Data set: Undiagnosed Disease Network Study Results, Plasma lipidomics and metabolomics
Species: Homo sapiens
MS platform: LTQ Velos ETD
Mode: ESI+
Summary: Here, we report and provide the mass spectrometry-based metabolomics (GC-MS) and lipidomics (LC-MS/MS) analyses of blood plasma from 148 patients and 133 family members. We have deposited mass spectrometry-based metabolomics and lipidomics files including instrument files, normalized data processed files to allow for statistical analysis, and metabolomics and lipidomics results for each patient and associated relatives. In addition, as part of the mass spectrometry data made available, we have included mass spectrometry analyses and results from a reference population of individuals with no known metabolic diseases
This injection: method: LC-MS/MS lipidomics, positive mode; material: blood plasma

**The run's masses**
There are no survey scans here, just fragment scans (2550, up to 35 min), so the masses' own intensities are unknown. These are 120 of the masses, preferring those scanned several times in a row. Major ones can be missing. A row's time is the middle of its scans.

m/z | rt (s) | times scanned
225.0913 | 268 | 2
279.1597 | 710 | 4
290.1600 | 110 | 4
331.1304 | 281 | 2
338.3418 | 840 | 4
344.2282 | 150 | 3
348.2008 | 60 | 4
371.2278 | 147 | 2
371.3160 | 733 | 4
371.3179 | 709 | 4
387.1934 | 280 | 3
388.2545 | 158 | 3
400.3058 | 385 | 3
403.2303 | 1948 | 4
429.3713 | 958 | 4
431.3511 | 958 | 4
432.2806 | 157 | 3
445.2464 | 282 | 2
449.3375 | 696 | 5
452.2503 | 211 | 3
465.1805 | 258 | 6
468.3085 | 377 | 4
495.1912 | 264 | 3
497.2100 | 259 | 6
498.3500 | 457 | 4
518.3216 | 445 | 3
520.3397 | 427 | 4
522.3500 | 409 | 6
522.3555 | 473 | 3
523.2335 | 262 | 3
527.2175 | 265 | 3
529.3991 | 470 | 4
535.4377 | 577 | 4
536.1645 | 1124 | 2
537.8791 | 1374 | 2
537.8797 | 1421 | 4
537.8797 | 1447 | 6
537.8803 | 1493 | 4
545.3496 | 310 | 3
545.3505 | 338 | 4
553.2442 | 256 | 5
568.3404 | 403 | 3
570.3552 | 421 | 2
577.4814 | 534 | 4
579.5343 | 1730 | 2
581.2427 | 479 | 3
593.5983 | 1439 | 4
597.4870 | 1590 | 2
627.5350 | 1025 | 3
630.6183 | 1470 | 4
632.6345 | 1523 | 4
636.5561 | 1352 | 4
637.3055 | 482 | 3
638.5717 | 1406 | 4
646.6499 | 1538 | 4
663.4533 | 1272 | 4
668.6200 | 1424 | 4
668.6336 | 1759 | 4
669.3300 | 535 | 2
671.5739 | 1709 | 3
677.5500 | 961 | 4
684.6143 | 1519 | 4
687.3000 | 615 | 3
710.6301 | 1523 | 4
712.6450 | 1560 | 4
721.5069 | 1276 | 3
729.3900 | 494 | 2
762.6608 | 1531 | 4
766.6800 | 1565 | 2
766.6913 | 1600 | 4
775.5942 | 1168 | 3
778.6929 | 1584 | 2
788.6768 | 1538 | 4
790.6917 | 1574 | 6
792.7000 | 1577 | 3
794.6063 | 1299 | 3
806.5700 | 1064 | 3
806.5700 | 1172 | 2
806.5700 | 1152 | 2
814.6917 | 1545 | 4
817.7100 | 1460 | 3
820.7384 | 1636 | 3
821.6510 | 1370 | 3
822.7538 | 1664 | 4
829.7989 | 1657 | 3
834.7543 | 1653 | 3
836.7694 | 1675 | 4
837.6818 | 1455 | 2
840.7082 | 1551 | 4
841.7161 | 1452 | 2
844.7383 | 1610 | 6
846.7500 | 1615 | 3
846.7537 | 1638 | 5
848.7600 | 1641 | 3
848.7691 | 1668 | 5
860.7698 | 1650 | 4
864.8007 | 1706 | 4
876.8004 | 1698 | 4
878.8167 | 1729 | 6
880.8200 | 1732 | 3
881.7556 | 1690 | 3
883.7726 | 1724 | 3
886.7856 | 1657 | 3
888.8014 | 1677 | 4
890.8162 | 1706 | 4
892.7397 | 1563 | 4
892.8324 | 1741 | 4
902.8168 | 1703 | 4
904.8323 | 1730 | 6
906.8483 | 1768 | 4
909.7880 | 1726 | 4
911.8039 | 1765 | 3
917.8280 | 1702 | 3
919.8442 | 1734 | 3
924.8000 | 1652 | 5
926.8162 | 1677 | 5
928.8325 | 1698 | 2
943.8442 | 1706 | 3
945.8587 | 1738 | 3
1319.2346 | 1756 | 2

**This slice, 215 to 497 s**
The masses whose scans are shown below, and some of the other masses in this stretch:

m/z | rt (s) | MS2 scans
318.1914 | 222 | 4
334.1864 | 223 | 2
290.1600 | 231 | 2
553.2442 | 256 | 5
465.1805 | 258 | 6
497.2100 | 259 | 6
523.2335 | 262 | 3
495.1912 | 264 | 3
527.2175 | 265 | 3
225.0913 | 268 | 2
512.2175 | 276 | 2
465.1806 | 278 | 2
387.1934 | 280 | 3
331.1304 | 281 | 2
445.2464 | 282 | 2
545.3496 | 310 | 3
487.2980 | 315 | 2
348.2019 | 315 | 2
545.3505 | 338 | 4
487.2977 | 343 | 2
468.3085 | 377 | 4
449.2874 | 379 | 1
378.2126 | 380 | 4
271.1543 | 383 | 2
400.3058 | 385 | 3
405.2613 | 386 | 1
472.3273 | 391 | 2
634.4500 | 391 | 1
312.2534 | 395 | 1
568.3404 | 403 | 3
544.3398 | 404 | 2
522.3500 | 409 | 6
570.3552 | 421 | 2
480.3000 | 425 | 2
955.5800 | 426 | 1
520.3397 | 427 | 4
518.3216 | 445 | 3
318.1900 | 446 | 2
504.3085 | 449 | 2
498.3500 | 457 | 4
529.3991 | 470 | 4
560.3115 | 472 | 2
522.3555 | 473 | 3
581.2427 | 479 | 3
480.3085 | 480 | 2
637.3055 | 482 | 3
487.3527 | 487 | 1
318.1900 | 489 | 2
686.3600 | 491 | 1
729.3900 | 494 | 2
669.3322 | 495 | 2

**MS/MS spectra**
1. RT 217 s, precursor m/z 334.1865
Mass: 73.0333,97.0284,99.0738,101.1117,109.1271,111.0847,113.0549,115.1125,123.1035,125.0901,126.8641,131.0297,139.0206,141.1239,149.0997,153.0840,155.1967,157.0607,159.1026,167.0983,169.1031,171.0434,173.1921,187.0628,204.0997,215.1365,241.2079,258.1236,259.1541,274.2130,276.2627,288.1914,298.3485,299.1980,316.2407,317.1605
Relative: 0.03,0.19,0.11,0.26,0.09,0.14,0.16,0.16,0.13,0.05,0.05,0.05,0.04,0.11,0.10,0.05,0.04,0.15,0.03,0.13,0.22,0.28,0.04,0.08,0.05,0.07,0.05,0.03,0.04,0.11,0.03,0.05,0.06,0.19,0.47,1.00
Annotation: Precursor loses NH3 to 317.1605. By mass alone: 157.0607 C6H9N2O3+, 115.1125 C7H15O+.

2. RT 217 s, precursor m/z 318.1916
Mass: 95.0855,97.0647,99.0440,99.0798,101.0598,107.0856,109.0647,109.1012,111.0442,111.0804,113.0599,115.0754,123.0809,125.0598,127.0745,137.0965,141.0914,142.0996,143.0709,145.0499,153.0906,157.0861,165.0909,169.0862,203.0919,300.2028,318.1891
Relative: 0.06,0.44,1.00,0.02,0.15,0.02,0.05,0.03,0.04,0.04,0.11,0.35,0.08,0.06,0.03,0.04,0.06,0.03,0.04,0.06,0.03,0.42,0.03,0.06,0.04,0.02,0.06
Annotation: Ion C15H28NO6+, likely [M+NH4]+ of C15H24O6; structure open.
Peaks: 318.1891 precursor | 169.0862 C9H13O3+ loss of C6H15NO3 | 157.0861 C8H13O3+ loss of C7H15NO3 | 145.0499 C6H9O4+ loss of C9H19NO2 | 143.0709 C7H11O3+ loss of C8H17NO3 | 141.0914 C8H13O2+ loss of C7H15NO4 | 125.0598 C7H9O2+ loss of C8H19NO4 | 123.0809 C8H11O+ loss of C7H17NO5 | 115.0754 C6H11O2+ | 113.0599 C6H9O2+ | 111.0804 C7H11O+ | 109.0647 C7H9O+ | 101.0598 C5H9O2+ | 99.0440 C5H7O2+ | 97.0647 C6H9O+ | 95.0855 C7H11+
Chance of each structure for C15H24O6 [M+NH4]+: CC=COC1C(C2COC(C)(C)O2)OC2OC(C)(C)OC21 (0.11) | none of these (0.89)

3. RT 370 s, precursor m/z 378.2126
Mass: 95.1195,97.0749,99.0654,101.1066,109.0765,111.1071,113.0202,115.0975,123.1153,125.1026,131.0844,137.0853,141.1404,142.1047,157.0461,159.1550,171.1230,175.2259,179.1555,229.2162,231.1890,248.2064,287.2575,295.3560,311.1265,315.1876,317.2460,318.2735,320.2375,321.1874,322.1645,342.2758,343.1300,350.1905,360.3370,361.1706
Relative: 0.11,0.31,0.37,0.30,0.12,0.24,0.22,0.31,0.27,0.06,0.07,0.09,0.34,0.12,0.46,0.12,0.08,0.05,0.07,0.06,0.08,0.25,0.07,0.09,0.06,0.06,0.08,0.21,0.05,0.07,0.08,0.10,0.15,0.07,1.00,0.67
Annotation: By mass alone: 115.0975 C4H11N4+, 109.0765 C6H9N2+, 101.1066 C5H13N2+.

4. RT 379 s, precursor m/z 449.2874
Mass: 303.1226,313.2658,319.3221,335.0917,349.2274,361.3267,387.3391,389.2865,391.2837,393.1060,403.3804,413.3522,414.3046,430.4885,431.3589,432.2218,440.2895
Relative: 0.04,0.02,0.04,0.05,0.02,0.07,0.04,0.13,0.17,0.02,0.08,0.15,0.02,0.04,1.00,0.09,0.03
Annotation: Ion formula C24H42NaO6+; adduct and structure open. This ion alone may not settle the call.

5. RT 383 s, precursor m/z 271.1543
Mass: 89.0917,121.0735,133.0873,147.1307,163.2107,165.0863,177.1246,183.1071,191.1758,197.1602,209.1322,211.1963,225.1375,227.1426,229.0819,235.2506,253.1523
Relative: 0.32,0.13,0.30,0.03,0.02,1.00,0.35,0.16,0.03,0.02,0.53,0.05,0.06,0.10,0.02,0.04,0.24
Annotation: Ion formula C14H23O5+; adduct and structure open. A better scan would help confirm this. Much of the strong signal is not assigned to this ion.

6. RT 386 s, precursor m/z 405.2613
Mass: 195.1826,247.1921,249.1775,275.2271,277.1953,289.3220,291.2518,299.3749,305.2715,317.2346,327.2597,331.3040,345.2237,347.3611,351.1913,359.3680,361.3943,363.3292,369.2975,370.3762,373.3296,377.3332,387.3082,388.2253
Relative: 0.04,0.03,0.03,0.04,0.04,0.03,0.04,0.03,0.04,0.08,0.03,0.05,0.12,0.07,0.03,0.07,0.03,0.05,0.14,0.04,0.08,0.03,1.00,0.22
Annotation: Tentative composition C22H38NaO5+. This ion alone may not settle the call.

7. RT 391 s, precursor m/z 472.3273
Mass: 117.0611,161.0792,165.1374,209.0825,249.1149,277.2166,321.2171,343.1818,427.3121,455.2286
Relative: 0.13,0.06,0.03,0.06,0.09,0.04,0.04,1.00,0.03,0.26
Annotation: Ion formula C25H46NO7+; adduct and structure open. A better scan would help confirm this. Much of the strong signal is not assigned to this ion.

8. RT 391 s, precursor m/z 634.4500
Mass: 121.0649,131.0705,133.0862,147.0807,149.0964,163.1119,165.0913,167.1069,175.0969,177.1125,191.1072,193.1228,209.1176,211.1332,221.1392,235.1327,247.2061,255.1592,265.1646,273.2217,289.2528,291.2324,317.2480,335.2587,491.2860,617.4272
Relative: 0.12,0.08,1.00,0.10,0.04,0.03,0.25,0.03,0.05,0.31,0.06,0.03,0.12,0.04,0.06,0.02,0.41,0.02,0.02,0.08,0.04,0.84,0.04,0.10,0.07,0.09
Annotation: [M+NH4]+ of C33H60O10; best candidate, uncertain: Nonoxynol-9, CCCCCCCCCc1ccc(OCCOCCOCCOCCOCCOCCOCCOCCOCCO)cc1. Class: Phenol ethers.
Peaks: 617.4272 C33H61O10+ loss of NH3 | 491.2860 C24H43O10+ loss of C9H21N | 335.2587 C21H35O3+ | 291.2324 C19H31O2+ | 273.2217 C19H29O+ | 247.2061 C17H27O+ | 221.1392 C10H21O5+ | 209.1176 C12H17O3+ | 191.1072 C12H15O2+ | 177.1125 C8H17O4+ | 175.0969 C8H15O4+ | 165.0913 C10H13O2+ | 147.0807 C10H11O+ | 133.0862 C6H13O3+ | 131.0705 C6H11O3+ | 121.0649 C8H9O+
Chance of each structure for C33H60O10 [M+NH4]+: Nonoxynol-9, CCCCCCCCCc1ccc(OCCOCCOCCOCCOCCOCCOCCOCCOCCO)cc1 (0.52) | CCC(C)CCC(CC)c1ccc(OCCOCCOCCOCCOCCOCCOCCOCCOCCO)cc1 (0.07) | CCC(C)CC(C)(CC)c1ccc(OCCOCCOCCOCCOCCOCCOCCOCCOCCO)cc1 (0.06) | CCCCCCC(C)(C)c1ccc(OCCOCCOCCOCCOCCOCCOCCOCCOCCO)cc1 (0.05) | none of these (0.30)

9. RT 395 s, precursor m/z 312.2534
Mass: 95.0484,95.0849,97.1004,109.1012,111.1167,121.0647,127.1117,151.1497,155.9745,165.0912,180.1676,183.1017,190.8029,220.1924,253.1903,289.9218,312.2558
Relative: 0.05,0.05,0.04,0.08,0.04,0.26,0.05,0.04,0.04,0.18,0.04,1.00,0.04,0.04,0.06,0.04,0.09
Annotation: [M+NH4]+ of C18H30O3, probably NP-40, CC(C)(C)CC(C)(C)c1ccc(OCCOCCO)cc1.
Peaks: 312.2558 precursor | 183.1017 C10H15O3+ from *c1ccc(OCCOCCO)cc1 | 165.0912 C10H13O2+ | 127.1117 C8H15O+ loss of C10H19NO2 | 121.0647 C8H9O+ | 111.1167 C8H15+ | 109.1012 C8H13+ | 97.1004 C7H13+ | 95.0849 C7H11+ | 95.0484 C6H7O+
Chance of each structure for C18H30O3 [M+NH4]+: NP-40, CC(C)(C)CC(C)(C)c1ccc(OCCOCCO)cc1 (0.74) | none of these (0.26)

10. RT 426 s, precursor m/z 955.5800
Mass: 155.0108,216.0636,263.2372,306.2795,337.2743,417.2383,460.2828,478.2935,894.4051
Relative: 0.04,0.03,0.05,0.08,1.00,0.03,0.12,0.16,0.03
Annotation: Tentative composition C46H89N2O14P2+. Class: Glycerophospholipids.
Peaks: 337.2743 C21H37O3+ | 306.2795 C20H36NO+ | 263.2372 C18H31O+

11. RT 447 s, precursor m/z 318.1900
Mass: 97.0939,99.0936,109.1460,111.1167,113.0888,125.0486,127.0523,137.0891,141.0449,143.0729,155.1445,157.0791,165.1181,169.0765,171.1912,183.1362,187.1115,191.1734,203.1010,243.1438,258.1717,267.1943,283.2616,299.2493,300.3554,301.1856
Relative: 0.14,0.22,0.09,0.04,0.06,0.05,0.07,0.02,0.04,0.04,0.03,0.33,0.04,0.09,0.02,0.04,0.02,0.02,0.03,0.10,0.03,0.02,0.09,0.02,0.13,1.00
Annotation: Ion formula C15H28NO6+; adduct and structure open. A better scan would help confirm this.

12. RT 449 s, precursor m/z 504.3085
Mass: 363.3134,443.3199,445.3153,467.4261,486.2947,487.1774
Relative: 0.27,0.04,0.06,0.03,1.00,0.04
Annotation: Ion formula C25H47NO7P+; adduct and structure open. A better scan would help confirm this.

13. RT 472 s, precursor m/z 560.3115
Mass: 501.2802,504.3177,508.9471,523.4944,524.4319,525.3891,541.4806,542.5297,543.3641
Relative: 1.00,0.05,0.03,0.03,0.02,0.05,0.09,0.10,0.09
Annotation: Ion formula C26H52KNO7P+; adduct and structure open. A better scan would help confirm this. Much of the strong signal is not assigned to this ion.

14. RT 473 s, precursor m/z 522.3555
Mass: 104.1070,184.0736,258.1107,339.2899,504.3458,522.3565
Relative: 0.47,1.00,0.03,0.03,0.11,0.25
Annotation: lysophosphatidylcholine; LPC 18:1; C26H52NO7P; [M+H]+. The chain is known only by its carbons and double bonds.
Peaks: 522.3565 precursor | 504.3458 C26H51NO6P+ loss of H2O | 184.0736 C5H15NO4P+ | 104.1070 C5H14NO+

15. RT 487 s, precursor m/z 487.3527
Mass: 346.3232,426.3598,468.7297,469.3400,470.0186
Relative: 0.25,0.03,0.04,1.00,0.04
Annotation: Tentative composition C29H47N2O4+. A better scan would help confirm this.

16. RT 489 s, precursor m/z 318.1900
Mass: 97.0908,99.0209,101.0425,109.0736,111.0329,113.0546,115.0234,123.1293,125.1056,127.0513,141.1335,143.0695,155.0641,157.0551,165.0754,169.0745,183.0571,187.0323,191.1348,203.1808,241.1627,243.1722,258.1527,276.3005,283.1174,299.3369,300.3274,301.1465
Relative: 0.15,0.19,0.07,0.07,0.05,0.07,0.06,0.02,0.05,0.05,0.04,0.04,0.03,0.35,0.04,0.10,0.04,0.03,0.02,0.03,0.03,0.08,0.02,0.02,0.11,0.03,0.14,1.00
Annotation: Ion formula C15H28NO6+; adduct and structure open. A better scan would help confirm this. Much of the strong signal is not assigned to this ion.

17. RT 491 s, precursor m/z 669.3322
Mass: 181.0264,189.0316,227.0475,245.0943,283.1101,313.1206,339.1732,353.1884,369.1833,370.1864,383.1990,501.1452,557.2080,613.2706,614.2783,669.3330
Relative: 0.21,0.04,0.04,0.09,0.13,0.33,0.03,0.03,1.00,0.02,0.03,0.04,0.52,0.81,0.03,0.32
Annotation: Precursor loses C4H8 to 613.2706. Candidate ion formulas, none certain: C41H46N2NaO5+, score 0.11.

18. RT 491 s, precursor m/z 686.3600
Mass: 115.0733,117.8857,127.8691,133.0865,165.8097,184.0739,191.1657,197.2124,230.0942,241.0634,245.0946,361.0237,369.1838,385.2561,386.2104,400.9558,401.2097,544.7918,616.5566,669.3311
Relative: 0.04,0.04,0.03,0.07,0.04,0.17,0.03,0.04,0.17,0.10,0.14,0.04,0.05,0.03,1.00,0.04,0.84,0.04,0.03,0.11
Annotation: By mass alone: 133.0865 C6H13O3+. Candidate ion formulas, none certain: C43H48N3O5+, score 0.09.

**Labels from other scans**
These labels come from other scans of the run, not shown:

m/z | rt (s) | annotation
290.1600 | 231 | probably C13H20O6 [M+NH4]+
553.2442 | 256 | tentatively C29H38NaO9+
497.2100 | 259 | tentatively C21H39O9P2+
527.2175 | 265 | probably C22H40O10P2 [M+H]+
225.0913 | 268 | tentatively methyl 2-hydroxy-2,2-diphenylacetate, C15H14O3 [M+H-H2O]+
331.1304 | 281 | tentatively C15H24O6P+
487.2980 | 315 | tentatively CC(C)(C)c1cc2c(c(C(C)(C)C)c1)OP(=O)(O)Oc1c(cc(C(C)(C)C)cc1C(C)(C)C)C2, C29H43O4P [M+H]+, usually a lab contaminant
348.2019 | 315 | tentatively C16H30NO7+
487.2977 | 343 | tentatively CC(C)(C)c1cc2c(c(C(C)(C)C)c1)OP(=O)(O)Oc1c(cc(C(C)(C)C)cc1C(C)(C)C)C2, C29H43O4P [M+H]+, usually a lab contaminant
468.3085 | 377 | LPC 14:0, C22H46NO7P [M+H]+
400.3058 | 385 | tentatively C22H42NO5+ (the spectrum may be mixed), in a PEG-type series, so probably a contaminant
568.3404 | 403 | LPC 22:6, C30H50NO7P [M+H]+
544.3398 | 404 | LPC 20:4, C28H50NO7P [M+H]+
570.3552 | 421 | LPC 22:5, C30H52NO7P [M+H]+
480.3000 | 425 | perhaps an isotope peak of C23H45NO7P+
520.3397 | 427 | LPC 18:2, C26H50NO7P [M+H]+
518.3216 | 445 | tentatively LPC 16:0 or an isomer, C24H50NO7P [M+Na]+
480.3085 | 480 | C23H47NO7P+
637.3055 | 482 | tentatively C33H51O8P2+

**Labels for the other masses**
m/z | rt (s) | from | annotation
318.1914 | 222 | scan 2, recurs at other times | probably C15H24O6 [M+NH4]+ (perhaps background, or a peak's tail)
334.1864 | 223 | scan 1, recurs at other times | no label (perhaps background, or a peak's tail)
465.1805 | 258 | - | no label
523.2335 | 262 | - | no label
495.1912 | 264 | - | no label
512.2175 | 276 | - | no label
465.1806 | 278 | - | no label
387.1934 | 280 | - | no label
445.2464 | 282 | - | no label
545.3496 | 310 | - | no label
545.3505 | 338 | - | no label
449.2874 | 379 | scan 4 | probably C24H42NaO6+
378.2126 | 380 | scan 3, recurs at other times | no label (perhaps background, or a peak's tail)
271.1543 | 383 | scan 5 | probably C14H23O5+ (the spectrum may be mixed)
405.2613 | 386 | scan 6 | tentatively C22H38NaO5+
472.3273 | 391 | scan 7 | probably C25H46NO7+ (the spectrum may be mixed)
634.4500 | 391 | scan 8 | tentatively Nonoxynol-9, C33H60O10 [M+NH4]+, usually a lab contaminant
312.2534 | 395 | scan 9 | likely NP-40, C18H30O3 [M+NH4]+, usually a lab contaminant
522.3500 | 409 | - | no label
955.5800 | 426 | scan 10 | tentatively C46H89N2O14P2+
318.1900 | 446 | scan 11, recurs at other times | probably C15H28NO6+ (perhaps background, or a peak's tail)
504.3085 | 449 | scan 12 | probably C25H47NO7P+
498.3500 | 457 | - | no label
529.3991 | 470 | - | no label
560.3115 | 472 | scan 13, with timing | probably [M+K]+ of the molecule that gives 522.3555 (LPC 18:1)
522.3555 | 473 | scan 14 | LPC 18:1, C26H52NO7P [M+H]+
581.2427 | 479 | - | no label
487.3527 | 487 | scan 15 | tentatively C29H47N2O4+
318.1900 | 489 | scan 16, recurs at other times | probably C15H28NO6+ (the spectrum may be mixed) (perhaps background, or a peak's tail)
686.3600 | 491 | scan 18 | no label
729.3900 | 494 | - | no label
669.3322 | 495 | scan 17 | no label

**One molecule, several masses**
- At 473 s, 2 masses probably come from one molecule, LPC 18:1 (C26H52NO7P): 522.3555 [M+H]+ and 560.3115 [M+K]+.